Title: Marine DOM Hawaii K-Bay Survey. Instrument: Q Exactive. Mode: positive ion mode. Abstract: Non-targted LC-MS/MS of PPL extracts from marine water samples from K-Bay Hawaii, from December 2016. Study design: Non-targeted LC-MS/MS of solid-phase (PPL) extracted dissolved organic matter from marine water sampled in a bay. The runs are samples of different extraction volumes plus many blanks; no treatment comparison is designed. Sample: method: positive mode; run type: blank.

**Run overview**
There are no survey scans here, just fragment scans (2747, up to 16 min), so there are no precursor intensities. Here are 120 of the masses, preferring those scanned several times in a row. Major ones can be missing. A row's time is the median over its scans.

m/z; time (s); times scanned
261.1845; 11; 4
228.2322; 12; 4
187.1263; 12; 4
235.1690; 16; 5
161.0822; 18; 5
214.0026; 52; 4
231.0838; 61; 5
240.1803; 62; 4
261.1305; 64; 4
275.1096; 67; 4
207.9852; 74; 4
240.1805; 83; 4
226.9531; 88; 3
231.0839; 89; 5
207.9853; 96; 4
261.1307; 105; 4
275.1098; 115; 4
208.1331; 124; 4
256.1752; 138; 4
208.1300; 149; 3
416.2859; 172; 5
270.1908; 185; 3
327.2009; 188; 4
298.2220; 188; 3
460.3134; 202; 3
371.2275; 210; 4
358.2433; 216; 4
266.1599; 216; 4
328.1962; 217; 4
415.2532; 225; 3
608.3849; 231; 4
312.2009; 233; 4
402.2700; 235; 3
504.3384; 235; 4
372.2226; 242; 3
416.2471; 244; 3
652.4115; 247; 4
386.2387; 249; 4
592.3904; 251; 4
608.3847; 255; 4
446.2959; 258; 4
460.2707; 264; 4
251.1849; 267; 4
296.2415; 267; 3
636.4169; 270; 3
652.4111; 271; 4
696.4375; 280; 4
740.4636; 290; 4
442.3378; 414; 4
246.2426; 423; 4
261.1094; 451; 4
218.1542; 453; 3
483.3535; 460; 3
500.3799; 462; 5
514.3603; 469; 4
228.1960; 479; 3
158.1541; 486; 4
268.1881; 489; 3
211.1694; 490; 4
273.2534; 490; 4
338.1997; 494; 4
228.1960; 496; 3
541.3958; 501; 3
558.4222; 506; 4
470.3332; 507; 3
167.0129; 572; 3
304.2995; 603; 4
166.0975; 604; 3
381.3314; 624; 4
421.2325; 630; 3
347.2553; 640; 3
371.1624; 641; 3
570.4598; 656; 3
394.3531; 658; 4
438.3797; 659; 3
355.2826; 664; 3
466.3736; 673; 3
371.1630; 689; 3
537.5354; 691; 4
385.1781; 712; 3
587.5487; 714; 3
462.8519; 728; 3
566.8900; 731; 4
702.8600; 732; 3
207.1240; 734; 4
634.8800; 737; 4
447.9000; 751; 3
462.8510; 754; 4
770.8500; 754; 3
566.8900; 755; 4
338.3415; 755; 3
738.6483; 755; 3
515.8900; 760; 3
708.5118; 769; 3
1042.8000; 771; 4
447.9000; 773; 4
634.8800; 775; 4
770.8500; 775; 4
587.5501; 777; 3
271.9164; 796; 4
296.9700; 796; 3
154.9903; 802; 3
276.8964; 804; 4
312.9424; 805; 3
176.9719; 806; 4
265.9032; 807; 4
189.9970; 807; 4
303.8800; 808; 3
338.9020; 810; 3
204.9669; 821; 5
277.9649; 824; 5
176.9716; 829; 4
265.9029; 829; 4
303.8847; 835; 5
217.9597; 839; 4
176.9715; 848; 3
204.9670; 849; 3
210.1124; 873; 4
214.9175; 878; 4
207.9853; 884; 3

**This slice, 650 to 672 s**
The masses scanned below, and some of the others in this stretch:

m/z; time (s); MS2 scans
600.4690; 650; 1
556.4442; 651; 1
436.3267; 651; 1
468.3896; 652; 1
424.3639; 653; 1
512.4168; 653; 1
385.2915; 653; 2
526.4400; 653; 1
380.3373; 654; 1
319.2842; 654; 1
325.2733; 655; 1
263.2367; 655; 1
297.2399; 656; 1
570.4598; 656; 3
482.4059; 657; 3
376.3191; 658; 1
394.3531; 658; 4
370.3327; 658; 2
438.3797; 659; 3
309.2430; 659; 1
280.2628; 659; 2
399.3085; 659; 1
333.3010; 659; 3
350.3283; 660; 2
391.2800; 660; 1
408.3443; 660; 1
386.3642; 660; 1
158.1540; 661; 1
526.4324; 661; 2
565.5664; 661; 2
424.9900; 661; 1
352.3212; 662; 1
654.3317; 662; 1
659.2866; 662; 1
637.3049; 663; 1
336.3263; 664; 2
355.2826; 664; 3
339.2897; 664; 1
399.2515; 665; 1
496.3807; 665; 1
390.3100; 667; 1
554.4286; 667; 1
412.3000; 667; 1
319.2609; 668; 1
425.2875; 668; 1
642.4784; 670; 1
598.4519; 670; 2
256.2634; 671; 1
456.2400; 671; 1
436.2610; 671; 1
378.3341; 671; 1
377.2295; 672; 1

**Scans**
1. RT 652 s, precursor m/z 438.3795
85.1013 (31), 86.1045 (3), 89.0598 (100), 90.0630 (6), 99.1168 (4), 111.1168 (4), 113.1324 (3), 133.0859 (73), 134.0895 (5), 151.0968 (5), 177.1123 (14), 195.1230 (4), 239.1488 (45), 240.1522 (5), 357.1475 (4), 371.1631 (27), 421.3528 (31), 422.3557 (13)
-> Ion C23H52NO6+, likely [M+NH4]+ of C23H48O6; structure open. Confidence 0.99.
Fragment ions: 85.1013 = C6H13+; 111.1168 = C8H15+; 151.0968 = C6H15O4+; 195.1230 = C8H19O5+; 239.1488 = C10H23O6+; 421.3528 = C23H49O6+

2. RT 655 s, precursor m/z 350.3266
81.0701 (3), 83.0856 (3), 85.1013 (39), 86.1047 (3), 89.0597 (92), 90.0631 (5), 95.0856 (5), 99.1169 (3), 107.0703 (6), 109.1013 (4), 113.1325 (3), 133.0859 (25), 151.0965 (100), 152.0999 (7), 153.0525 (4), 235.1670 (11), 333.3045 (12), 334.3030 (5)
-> Tentatively 2-[2-(2-tridecoxyethoxy)ethoxy]ethanol, CCCCCCCCCCCCCOCCOCCOCCO or a related isomer (C19H40O4, [M+NH4]+). Confidence 0.55.
Fragment ions: 85.1013 = C6H13+; 95.0856 = C7H11+; 107.0703 = C4H11O3+; 109.1013 = C8H13+; 151.0965 = C6H15O4+

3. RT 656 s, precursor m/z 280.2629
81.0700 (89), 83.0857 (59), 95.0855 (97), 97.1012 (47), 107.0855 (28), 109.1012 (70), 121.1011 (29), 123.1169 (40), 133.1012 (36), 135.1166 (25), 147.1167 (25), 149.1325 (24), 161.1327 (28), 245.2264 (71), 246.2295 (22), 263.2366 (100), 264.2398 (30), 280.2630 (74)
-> Probably FA 18:2 amide, C18H33NO, as [M+H]+. Confidence 0.79.
Fragment ions: 81.0700 = C6H9+; 83.0857 = C6H11+; 95.0855 = C7H11+; 97.1012 = C7H13+; 107.0855 = C8H11+; 109.1012 = C8H13+; 121.1011 = C9H13+; 123.1169 = C9H15+; 133.1012 = C10H13+; 135.1166 = C10H15+; 147.1167 = C11H15+; 149.1325 = C11H17+; 245.2264 = C18H29+; 263.2366 = C18H31O+; 280.2630 = C18H34NO+ (precursor)

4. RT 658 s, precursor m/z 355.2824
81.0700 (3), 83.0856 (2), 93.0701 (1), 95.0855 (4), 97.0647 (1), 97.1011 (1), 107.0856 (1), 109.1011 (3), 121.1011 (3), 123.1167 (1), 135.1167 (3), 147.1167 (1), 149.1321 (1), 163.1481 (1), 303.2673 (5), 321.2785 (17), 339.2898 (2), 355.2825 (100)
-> Comes out with scan 2, and the two masses fit one molecule, C19H40O4, as [M+NH4]+ there and [M+Na]+ here. So this ion is probably C19H40NaO4+.

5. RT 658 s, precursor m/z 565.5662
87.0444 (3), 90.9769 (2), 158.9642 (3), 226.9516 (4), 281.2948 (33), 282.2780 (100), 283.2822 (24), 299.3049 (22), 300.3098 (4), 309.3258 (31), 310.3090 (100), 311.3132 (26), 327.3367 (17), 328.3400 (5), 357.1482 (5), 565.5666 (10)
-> Ion formula C36H73N2O2+; adduct and structure open. Confidence 1.00.
Fragment ions: 281.2948 = C18H37N2+; 282.2780 = C18H36NO+; 299.3049 = C18H39N2O+; 309.3258 = C20H41N2+; 327.3367 = C20H43N2O+; 565.5666 = C36H73N2O2+ (precursor)

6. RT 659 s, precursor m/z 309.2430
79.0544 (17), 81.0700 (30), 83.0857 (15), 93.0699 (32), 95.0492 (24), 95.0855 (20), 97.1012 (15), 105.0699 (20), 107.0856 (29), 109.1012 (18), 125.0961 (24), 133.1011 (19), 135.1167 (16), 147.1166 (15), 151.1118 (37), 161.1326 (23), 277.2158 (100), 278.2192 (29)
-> Probably FA 18:3;O methyl ester, C19H32O3, as [M+H]+. Confidence 0.74.
Fragment ions: 79.0544 = C6H7+; 81.0700 = C6H9+; 83.0857 = C6H11+; 93.0699 = C7H9+; 95.0492 = C6H7O+; 95.0855 = C7H11+; 97.1012 = C7H13+; 105.0699 = C8H9+; 107.0856 = C8H11+; 109.1012 = C8H13+; 125.0961 = C8H13O+; 133.1011 = C10H13+; 135.1167 = C10H15+; 147.1166 = C11H15+; 151.1118 = C10H15O+; 161.1326 = C12H17+; 277.2158 = C18H29O2+

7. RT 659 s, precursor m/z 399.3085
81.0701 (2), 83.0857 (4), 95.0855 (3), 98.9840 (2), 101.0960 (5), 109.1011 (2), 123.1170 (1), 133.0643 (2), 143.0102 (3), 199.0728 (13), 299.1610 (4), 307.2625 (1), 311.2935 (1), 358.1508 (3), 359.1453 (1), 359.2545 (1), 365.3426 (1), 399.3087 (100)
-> Ion formula C21H44NaO5+; adduct and structure open. Another ion of the same compound would help confirm this.

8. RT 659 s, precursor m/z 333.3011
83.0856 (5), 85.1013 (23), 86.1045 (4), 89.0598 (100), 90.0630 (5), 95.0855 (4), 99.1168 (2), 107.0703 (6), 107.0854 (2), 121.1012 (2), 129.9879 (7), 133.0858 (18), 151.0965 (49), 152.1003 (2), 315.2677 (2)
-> Elutes with scan 2, and the two masses fit one molecule, C19H40O4, as [M+NH4]+ there and [M+H]+ here. Tentatively 2-[2-(2-tridecoxyethoxy)ethoxy]ethanol, CCCCCCCCCCCCCOCCOCCOCCO or a related isomer (C19H40O4, [M+H]+). Confidence 0.62. Class: Organooxygen compounds.
Fragment ions: 83.0856 = C6H11+; 85.1013 = C6H13+; 95.0855 = C7H11+; 107.0703 = C4H11O3+; 151.0965 = C6H15O4+

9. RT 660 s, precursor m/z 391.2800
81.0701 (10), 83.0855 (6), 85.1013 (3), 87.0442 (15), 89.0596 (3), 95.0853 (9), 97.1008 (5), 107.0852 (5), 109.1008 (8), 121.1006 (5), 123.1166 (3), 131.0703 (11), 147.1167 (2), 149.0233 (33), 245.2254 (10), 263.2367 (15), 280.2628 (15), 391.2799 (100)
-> Low-mass fragments fit 147.1167 C11H15+, 131.0703 C6H11O3+, 123.1166 C9H15+, 121.1006 C9H13+, 109.1008 C8H13+, 107.0852 C8H11+, 97.1008 C7H13+, 95.0853 C7H11+, 89.0596 C4H9O2+, 87.0442 C4H7O2+, 85.1013 C6H13+, 83.0855 C6H11+, 81.0701 C6H9+.

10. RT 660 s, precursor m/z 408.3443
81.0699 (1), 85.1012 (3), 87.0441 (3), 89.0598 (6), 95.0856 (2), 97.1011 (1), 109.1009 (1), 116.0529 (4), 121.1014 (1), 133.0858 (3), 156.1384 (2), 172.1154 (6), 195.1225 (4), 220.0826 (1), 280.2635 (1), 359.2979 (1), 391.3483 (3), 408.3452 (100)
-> Ion C23H47NNaO3+, likely [M+Na]+ of C23H47NO3; structure open. Confidence 0.82. Class: Fatty Acyls. Another ion of the same compound would help confirm this.
Fragment ions: 81.0699 = C6H9+; 85.1012 = C6H13+; 87.0441 = C4H7O2+; 95.0856 = C7H11+; 97.1011 = C7H13+; 109.1009 = C8H13+; 121.1014 = C9H13+; 156.1384 = C9H18NO+; 280.2635 = C18H34NO+; 408.3452 = C23H47NNaO3+ (precursor)

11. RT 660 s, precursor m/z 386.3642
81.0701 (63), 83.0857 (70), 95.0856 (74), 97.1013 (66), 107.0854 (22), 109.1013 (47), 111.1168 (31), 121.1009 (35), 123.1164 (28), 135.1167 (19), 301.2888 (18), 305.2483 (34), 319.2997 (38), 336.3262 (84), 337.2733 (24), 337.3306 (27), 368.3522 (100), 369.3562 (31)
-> Ion C23H48NO3+, likely [M+H]+ of C23H47NO3; structure open. Confidence 0.85.
Fragment ions: 81.0701 = C6H9+; 83.0857 = C6H11+; 95.0856 = C7H11+; 97.1013 = C7H13+; 107.0854 = C8H11+; 109.1013 = C8H13+; 111.1168 = C8H15+; 121.1009 = C9H13+; 123.1164 = C9H15+; 135.1167 = C10H15+; 301.2888 = C22H37+; 319.2997 = C22H39O+; 336.3262 = C22H42NO+; 368.3522 = C23H46NO2+

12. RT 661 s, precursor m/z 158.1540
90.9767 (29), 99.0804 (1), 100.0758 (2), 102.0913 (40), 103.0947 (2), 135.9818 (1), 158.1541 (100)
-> Ion C9H20NO+, likely [M+H]+ of C9H19NO; structure open. Confidence 0.79.
Possible structures for C9H19NO [M+H]+ (probability): N,N-dibutylformamide, CCCCN(C=O)CCCC, p=0.06; N-(2-methylpropyl)pentanamide, CCCCC(=O)NCC(C)C, p=0.06; 3-methyl-N-(2-methylpropyl)butanamide, CC(C)CNC(=O)CC(C)C, p=0.04; something else, p=0.84
Fragment ions: 102.0913 = C5H12NO+; 158.1541 = C9H20NO+ (precursor)

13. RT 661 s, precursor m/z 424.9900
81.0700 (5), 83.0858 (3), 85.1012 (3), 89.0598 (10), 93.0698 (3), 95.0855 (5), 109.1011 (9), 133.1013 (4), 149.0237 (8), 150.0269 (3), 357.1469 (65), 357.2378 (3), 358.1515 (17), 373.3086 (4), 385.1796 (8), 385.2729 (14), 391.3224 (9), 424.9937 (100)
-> Low-mass fragments fit 133.1013 C10H13+, 109.1011 C8H13+, 95.0855 C7H11+, 89.0598 C4H9O2+, 85.1012 C6H13+, 83.0858 C6H11+, 81.0700 C6H9+. Possible markers: 89.0598 (polyethylene glycol unit).

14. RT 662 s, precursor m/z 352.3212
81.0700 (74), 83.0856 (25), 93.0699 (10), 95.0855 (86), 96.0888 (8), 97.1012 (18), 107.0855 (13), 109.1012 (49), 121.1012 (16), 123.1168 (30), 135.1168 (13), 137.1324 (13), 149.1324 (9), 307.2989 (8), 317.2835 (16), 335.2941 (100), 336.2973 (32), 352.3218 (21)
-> A weak lead: FA 22:3, C22H38O2, [M+NH4]+. Confidence 0.55.
Fragment ions: 81.0700 = C6H9+; 83.0856 = C6H11+; 93.0699 = C7H9+; 95.0855 = C7H11+; 97.1012 = C7H13+; 107.0855 = C8H11+; 109.1012 = C8H13+; 121.1012 = C9H13+; 123.1168 = C9H15+; 135.1168 = C10H15+; 137.1324 = C10H17+; 149.1324 = C11H17+; 307.2989 = C21H39O+; 317.2835 = C22H37O+; 335.2941 = C22H39O2+; 352.3218 = C22H42NO2+ (precursor)

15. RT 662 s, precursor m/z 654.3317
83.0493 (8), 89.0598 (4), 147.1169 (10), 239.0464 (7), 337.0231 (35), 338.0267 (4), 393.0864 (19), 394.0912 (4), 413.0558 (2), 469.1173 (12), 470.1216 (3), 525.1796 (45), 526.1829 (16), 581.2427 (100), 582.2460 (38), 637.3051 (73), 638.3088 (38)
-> [M+NH4]+ of C33H50O8P2; best candidate, uncertain: CC(C)(C)c1ccc(OP2(=O)OCC3(CO2)COP(=O)(Oc2ccc(C(C)(C)C)cc2C(C)(C)C)OC3)c(C(C)(C)C)c1. This scan alone may not settle the call. Confidence 0.60.
Possible structures for C33H50O8P2 [M+NH4]+ (probability): CC(C)(C)c1ccc(OP2(=O)OCC3(CO2)COP(=O)(Oc2ccc(C(C)(C)C)cc2C(C)(C)C)OC3)c(C(C)(C)C)c1, p=0.60; something else, p=0.40
Fragment ions: 83.0493 = C5H7O+; 147.1169 = C11H15+; 239.0464 = C11H12O4P+; 337.0231 = C11H15O8P2+; 393.0864 = C15H23O8P2+; 469.1173 = C21H27O8P2+; 525.1796 = C25H35O8P2+; 581.2427 = C29H43O8P2+; 637.3051 = C33H51O8P2+

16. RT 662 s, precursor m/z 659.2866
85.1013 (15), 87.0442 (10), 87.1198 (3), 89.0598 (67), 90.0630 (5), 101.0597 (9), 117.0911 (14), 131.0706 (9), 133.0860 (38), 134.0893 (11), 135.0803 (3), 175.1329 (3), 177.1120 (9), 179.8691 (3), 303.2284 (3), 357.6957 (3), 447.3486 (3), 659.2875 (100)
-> Elutes with scan 15, and the two masses fit one molecule, C33H50O8P2, as [M+NH4]+ there and [M+Na]+ here. [M+Na]+ of C33H50O8P2; best candidate, uncertain: CC(C)(C)c1ccc(OP2(=O)OCC3(CO2)COP(=O)(Oc2ccc(C(C)(C)C)cc2C(C)(C)C)OC3)c(C(C)(C)C)c1. Another ion of the same compound would help confirm this. Confidence 0.60.
Fragment ions: 85.1013 = C6H13+; 87.0442 = C4H7O2+; 101.0597 = C5H9O2+; 117.0911 = C6H13O2+; 131.0706 = C6H11O3+; 135.0803 = C9H11O+; 447.3486 = C28H47O4+; 659.2875 = C33H50NaO8P2+ (precursor)

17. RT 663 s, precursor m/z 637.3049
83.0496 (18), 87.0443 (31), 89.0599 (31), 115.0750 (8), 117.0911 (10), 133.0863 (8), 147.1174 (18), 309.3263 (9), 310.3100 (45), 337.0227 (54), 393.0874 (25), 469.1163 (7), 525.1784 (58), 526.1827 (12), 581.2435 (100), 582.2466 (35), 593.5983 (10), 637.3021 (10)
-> Appears at about the same time as scan 15, and together they fit one molecule, C33H50O8P2, as [M+NH4]+ there and [M+H]+ here. So this ion is probably C33H51O8P2+.
Fragment ions: 83.0496 = C5H7O+; 87.0443 = C4H7O2+; 115.0750 = C6H11O2+; 117.0911 = C6H13O2+; 147.1174 = C11H15+; 337.0227 = C11H15O8P2+; 393.0874 = C15H23O8P2+; 469.1163 = C21H27O8P2+; 525.1784 = C25H35O8P2+; 581.2435 = C29H43O8P2+; 637.3021 = C33H51O8P2+ (precursor)

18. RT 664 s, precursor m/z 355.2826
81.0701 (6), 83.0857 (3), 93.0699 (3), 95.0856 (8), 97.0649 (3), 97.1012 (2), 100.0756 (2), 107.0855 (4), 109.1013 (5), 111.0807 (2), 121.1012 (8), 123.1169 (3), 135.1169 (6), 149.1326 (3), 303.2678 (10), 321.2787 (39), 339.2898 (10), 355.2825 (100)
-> Elutes with scan 2, and together they fit one molecule, C19H40O4, as [M+NH4]+ there and [M+Na]+ here. The ion is then C19H40NaO4+.

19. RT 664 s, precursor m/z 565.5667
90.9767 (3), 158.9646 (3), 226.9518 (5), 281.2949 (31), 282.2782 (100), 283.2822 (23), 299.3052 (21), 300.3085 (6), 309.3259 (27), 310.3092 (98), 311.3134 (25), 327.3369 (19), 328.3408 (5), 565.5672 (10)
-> [M+H]+ of C36H72N2O2; probably N-[2-(hexadecanoylamino)ethyl]octadecanamide, CCCCCCCCCCCCCCCCCC(=O)NCCNC(=O)CCCCCCCCCCCCCCC or a near isomer. Confidence 0.73.
Fragment ions: 281.2949 = C18H37N2+; 282.2782 = C18H36NO+; 299.3052 = C18H39N2O+; 309.3259 = C20H41N2+; 310.3092 = C20H40NO+; 327.3369 = C20H43N2O+; 565.5672 = C36H73N2O2+ (precursor)

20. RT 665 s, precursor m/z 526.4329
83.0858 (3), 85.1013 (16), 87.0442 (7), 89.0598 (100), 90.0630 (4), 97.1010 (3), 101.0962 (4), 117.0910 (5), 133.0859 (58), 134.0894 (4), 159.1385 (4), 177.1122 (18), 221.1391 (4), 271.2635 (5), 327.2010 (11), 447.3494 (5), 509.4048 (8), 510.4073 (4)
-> Ion C27H60NO8+, likely [M+NH4]+ of C27H56O8; structure open. Confidence 0.95.
Possible structures for C27H56O8 [M+NH4]+ (probability): CCCCCCCCCCCCCOCCOCCOCCOCCOCCOCCOCCO, p=0.19; CCCCCCCCCCCC(C)OCCOCCOCCOCCOCCOCCOCCO (in silico), p=0.10; something else, p=0.71
Fragment ions: 85.1013 = C6H13+; 87.0442 = C4H7O2+; 117.0910 = C6H13O2+; 271.2635 = C17H35O2+; 327.2010 = C14H31O8+; 509.4048 = C27H57O8+

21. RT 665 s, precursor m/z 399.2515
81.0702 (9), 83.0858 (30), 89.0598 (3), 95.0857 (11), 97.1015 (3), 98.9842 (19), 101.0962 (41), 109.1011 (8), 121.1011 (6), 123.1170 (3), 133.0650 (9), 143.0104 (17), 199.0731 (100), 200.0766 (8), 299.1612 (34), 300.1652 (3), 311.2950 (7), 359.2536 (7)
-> Level 3: C18H39O7P | [M+H]+ | Tri(butoxyethyl)phosphate or isomer | CCCCOCCOP(=O)(OCCOCCCC)OCCOCCCC.
Fragment ions: 83.0858 = C6H11+; 98.9842 = H4O4P+; 101.0962 = C6H13O+; 143.0104 = C2H8O5P+; 199.0731 = C6H16O5P+; 299.1612 = C12H28O6P+

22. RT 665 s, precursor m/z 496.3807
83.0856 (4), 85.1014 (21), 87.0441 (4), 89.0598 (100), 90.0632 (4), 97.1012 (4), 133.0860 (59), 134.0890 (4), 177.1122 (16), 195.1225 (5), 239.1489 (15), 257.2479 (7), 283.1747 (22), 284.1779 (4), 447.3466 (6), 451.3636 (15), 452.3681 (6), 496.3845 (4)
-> Ion C25H54NO8+, likely [M+NH4]+ of C25H50O8; structure open. Confidence 0.75. Class: Carboxylic acids and derivatives.
Possible structures for C25H50O8 [M+NH4]+ (probability): CCCCCCCCCCCCOCCOCCOCCOCCOCCOCCOC=O (in silico), p=0.16; something else, p=0.84
Fragment ions: 85.1014 = C6H13+; 87.0441 = C4H7O2+; 89.0598 = C4H9O2+; 97.1012 = C7H13+; 133.0860 = C6H13O3+; 177.1122 = C8H17O4+; 195.1225 = C8H19O5+; 239.1489 = C10H23O6+; 257.2479 = C16H33O2+; 283.1747 = C12H27O7+; 451.3636 = C24H51O7+; 496.3845 = C25H54NO8+ (precursor)

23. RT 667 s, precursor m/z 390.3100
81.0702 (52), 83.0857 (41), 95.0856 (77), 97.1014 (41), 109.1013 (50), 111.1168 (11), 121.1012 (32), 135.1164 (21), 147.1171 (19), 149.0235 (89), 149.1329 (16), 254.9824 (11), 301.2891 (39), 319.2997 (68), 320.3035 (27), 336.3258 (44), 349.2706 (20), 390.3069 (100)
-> Low-mass fragments fit 149.1329 C11H17+, 147.1171 C11H15+, 135.1164 C10H15+, 121.1012 C9H13+, 111.1168 C8H15+, 109.1013 C8H13+, 97.1014 C7H13+, 95.0856 C7H11+, 83.0857 C6H11+, 81.0702 C6H9+.

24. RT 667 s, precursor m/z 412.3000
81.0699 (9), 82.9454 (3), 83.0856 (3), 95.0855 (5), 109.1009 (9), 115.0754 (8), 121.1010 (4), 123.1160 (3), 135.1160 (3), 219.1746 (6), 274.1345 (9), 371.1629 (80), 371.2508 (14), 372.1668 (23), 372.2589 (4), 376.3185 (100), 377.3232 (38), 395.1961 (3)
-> Low-mass fragments fit 115.0754 C6H11O2+, 109.1009 C8H13+, 95.0855 C7H11+, 81.0699 C6H9+.

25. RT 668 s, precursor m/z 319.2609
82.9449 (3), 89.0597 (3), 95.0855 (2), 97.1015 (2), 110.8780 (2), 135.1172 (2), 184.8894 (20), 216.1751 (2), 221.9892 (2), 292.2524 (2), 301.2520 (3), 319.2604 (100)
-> Low-mass fragments fit 97.1015 C7H13+, 95.0855 C7H11+, 89.0597 C4H9O2+. Possible markers: 89.0597 (polyethylene glycol unit).

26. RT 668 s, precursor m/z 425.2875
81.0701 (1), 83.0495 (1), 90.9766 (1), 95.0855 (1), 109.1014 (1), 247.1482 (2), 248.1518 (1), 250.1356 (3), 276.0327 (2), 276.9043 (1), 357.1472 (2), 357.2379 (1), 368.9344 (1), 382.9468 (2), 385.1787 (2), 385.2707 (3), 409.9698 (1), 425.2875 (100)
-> Best ion formula, uncertain: C22H42NaO6+.

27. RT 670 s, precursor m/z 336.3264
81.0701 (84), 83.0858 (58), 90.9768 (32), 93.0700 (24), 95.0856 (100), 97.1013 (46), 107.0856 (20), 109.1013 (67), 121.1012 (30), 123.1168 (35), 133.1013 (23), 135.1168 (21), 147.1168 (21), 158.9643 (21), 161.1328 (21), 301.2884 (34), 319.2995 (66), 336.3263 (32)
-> Ion C22H42NO+, likely [M+H]+ of C22H41NO; structure open. Confidence 0.94.
Fragment ions: 81.0701 = C6H9+; 83.0858 = C6H11+; 93.0700 = C7H9+; 95.0856 = C7H11+; 97.1013 = C7H13+; 107.0856 = C8H11+; 109.1013 = C8H13+; 121.1012 = C9H13+; 123.1168 = C9H15+; 133.1013 = C10H13+; 135.1168 = C10H15+; 147.1168 = C11H15+; 161.1328 = C12H17+; 301.2884 = C22H37+; 319.2995 = C22H39O+; 336.3263 = C22H42NO+ (precursor)

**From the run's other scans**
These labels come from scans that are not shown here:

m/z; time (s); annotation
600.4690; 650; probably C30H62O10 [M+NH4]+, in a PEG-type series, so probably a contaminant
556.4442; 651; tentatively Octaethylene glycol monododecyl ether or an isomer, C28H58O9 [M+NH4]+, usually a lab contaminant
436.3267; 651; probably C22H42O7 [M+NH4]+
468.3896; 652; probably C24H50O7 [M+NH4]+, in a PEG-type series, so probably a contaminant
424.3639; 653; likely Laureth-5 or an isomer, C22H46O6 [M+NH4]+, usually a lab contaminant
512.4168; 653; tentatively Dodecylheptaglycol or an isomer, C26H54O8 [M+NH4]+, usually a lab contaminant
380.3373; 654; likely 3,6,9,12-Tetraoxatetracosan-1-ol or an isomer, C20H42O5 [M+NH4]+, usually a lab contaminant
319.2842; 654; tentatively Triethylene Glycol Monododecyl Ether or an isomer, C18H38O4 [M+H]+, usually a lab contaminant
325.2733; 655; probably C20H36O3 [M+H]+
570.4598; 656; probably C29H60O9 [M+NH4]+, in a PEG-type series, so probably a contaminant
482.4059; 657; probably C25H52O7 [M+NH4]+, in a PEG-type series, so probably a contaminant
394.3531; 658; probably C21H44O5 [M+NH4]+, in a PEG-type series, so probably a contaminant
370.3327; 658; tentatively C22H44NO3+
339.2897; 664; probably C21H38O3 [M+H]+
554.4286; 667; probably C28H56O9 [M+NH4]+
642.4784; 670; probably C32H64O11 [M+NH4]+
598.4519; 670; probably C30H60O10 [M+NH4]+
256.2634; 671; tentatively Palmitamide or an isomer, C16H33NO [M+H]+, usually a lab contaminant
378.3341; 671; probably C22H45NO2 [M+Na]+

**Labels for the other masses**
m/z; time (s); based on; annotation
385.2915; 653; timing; probably [M+Na]+ of the molecule that gives 380.3373 (likely 3,6,9,12-Tetraoxatetracosan-1-ol or an isomer), usually a lab contaminant
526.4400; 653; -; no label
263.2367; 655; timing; probably [M+H-NH3]+ of the molecule that gives 280.2628 (likely FA 18:2 amide)
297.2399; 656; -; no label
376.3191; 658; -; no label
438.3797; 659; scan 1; probably C23H48O6 [M+NH4]+, in a PEG-type series, so probably a contaminant
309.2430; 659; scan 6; likely FA 18:3;O methyl ester, C19H32O3 [M+H]+
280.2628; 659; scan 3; likely FA 18:2 amide, C18H33NO [M+H]+
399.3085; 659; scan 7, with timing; probably [M+Na]+ of the molecule that gives 394.3531 (C21H44O5), in a PEG-type series, so probably a contaminant
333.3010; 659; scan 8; tentatively 2-[2-(2-tridecoxyethoxy)ethoxy]ethanol or an isomer, C19H40O4 [M+H]+, usually a lab contaminant
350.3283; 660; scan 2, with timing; probably [M+NH4]+ of the molecule that gives 333.3010 (tentatively 2-[2-(2-tridecoxyethoxy)ethoxy]ethanol or an isomer), usually a lab contaminant
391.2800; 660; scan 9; no label
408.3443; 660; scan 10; probably C23H47NO3 [M+Na]+
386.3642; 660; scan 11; probably C23H47NO3 [M+H]+
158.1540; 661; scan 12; probably C9H19NO [M+H]+
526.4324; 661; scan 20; probably C27H56O8 [M+NH4]+, in a PEG-type series, so probably a contaminant
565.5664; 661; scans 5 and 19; likely N-[2-(hexadecanoylamino)ethyl]octadecanamide or an isomer, C36H72N2O2 [M+H]+, usually a lab contaminant
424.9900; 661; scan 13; no label
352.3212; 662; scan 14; tentatively FA 22:3, C22H38O2 [M+NH4]+
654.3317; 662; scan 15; tentatively CC(C)(C)c1ccc(OP2(=O)OCC3(CO2)COP(=O)(Oc2ccc(C(C)(C)C)cc2C(C)(C)C)OC3)c(C(C)(C)C)c1, C33H50O8P2 [M+NH4]+, usually a lab contaminant
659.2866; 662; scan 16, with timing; probably [M+Na]+ of the molecule that gives 654.3317 (C33H50O8P2), usually a lab contaminant
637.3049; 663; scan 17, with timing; probably [M+H]+ of the molecule that gives 654.3317 (C33H50O8P2), usually a lab contaminant
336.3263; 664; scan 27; probably C22H41NO [M+H]+
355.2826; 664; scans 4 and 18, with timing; probably [M+Na]+ of the molecule that gives 333.3010 (tentatively 2-[2-(2-tridecoxyethoxy)ethoxy]ethanol or an isomer), usually a lab contaminant
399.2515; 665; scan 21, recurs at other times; tentatively Tri(butoxyethyl)phosphate or an isomer, C18H39O7P [M+H]+, usually a lab contaminant (perhaps background, or a peak's tail)
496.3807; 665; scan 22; probably C25H50O8 [M+NH4]+
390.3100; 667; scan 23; no label
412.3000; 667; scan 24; no label
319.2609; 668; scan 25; no label
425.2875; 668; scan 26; tentatively C22H42NaO6+
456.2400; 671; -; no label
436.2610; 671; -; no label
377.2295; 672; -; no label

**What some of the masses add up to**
- At 654 s, 2 masses probably come from one molecule, likely 3,6,9,12-Tetraoxatetracosan-1-ol or an isomer (C20H42O5), usually a lab contaminant: 380.3373 [M+NH4]+ and 385.2915 [M+Na]+.
- At 658 s, 2 masses probably come from one molecule, C21H44O5, in a PEG-type series, so probably a contaminant: 394.3531 [M+NH4]+ and 399.3085 [M+Na]+.
- At 659 s, 2 masses probably come from one molecule, likely FA 18:2 amide (C18H33NO): 280.2628 [M+H]+ and 263.2367 [M+H-NH3]+.
- At 659 s, 3 masses probably come from one molecule, tentatively 2-[2-(2-tridecoxyethoxy)ethoxy]ethanol or an isomer (C19H40O4), usually a lab contaminant: 333.3010 [M+H]+, 355.2826 [M+Na]+ and 350.3283 [M+NH4]+.
- At 662 s, 3 masses probably come from one molecule, tentatively CC(C)(C)c1ccc(OP2(=O)OCC3(CO2)COP(=O)(Oc2ccc(C(C)(C)C)cc2C(C)(C)C)OC3)c(C(C)(C)C)c1 (C33H50O8P2), usually a lab contaminant: 654.3317 [M+NH4]+, 637.3049 [M+H]+ and 659.2866 [M+Na]+.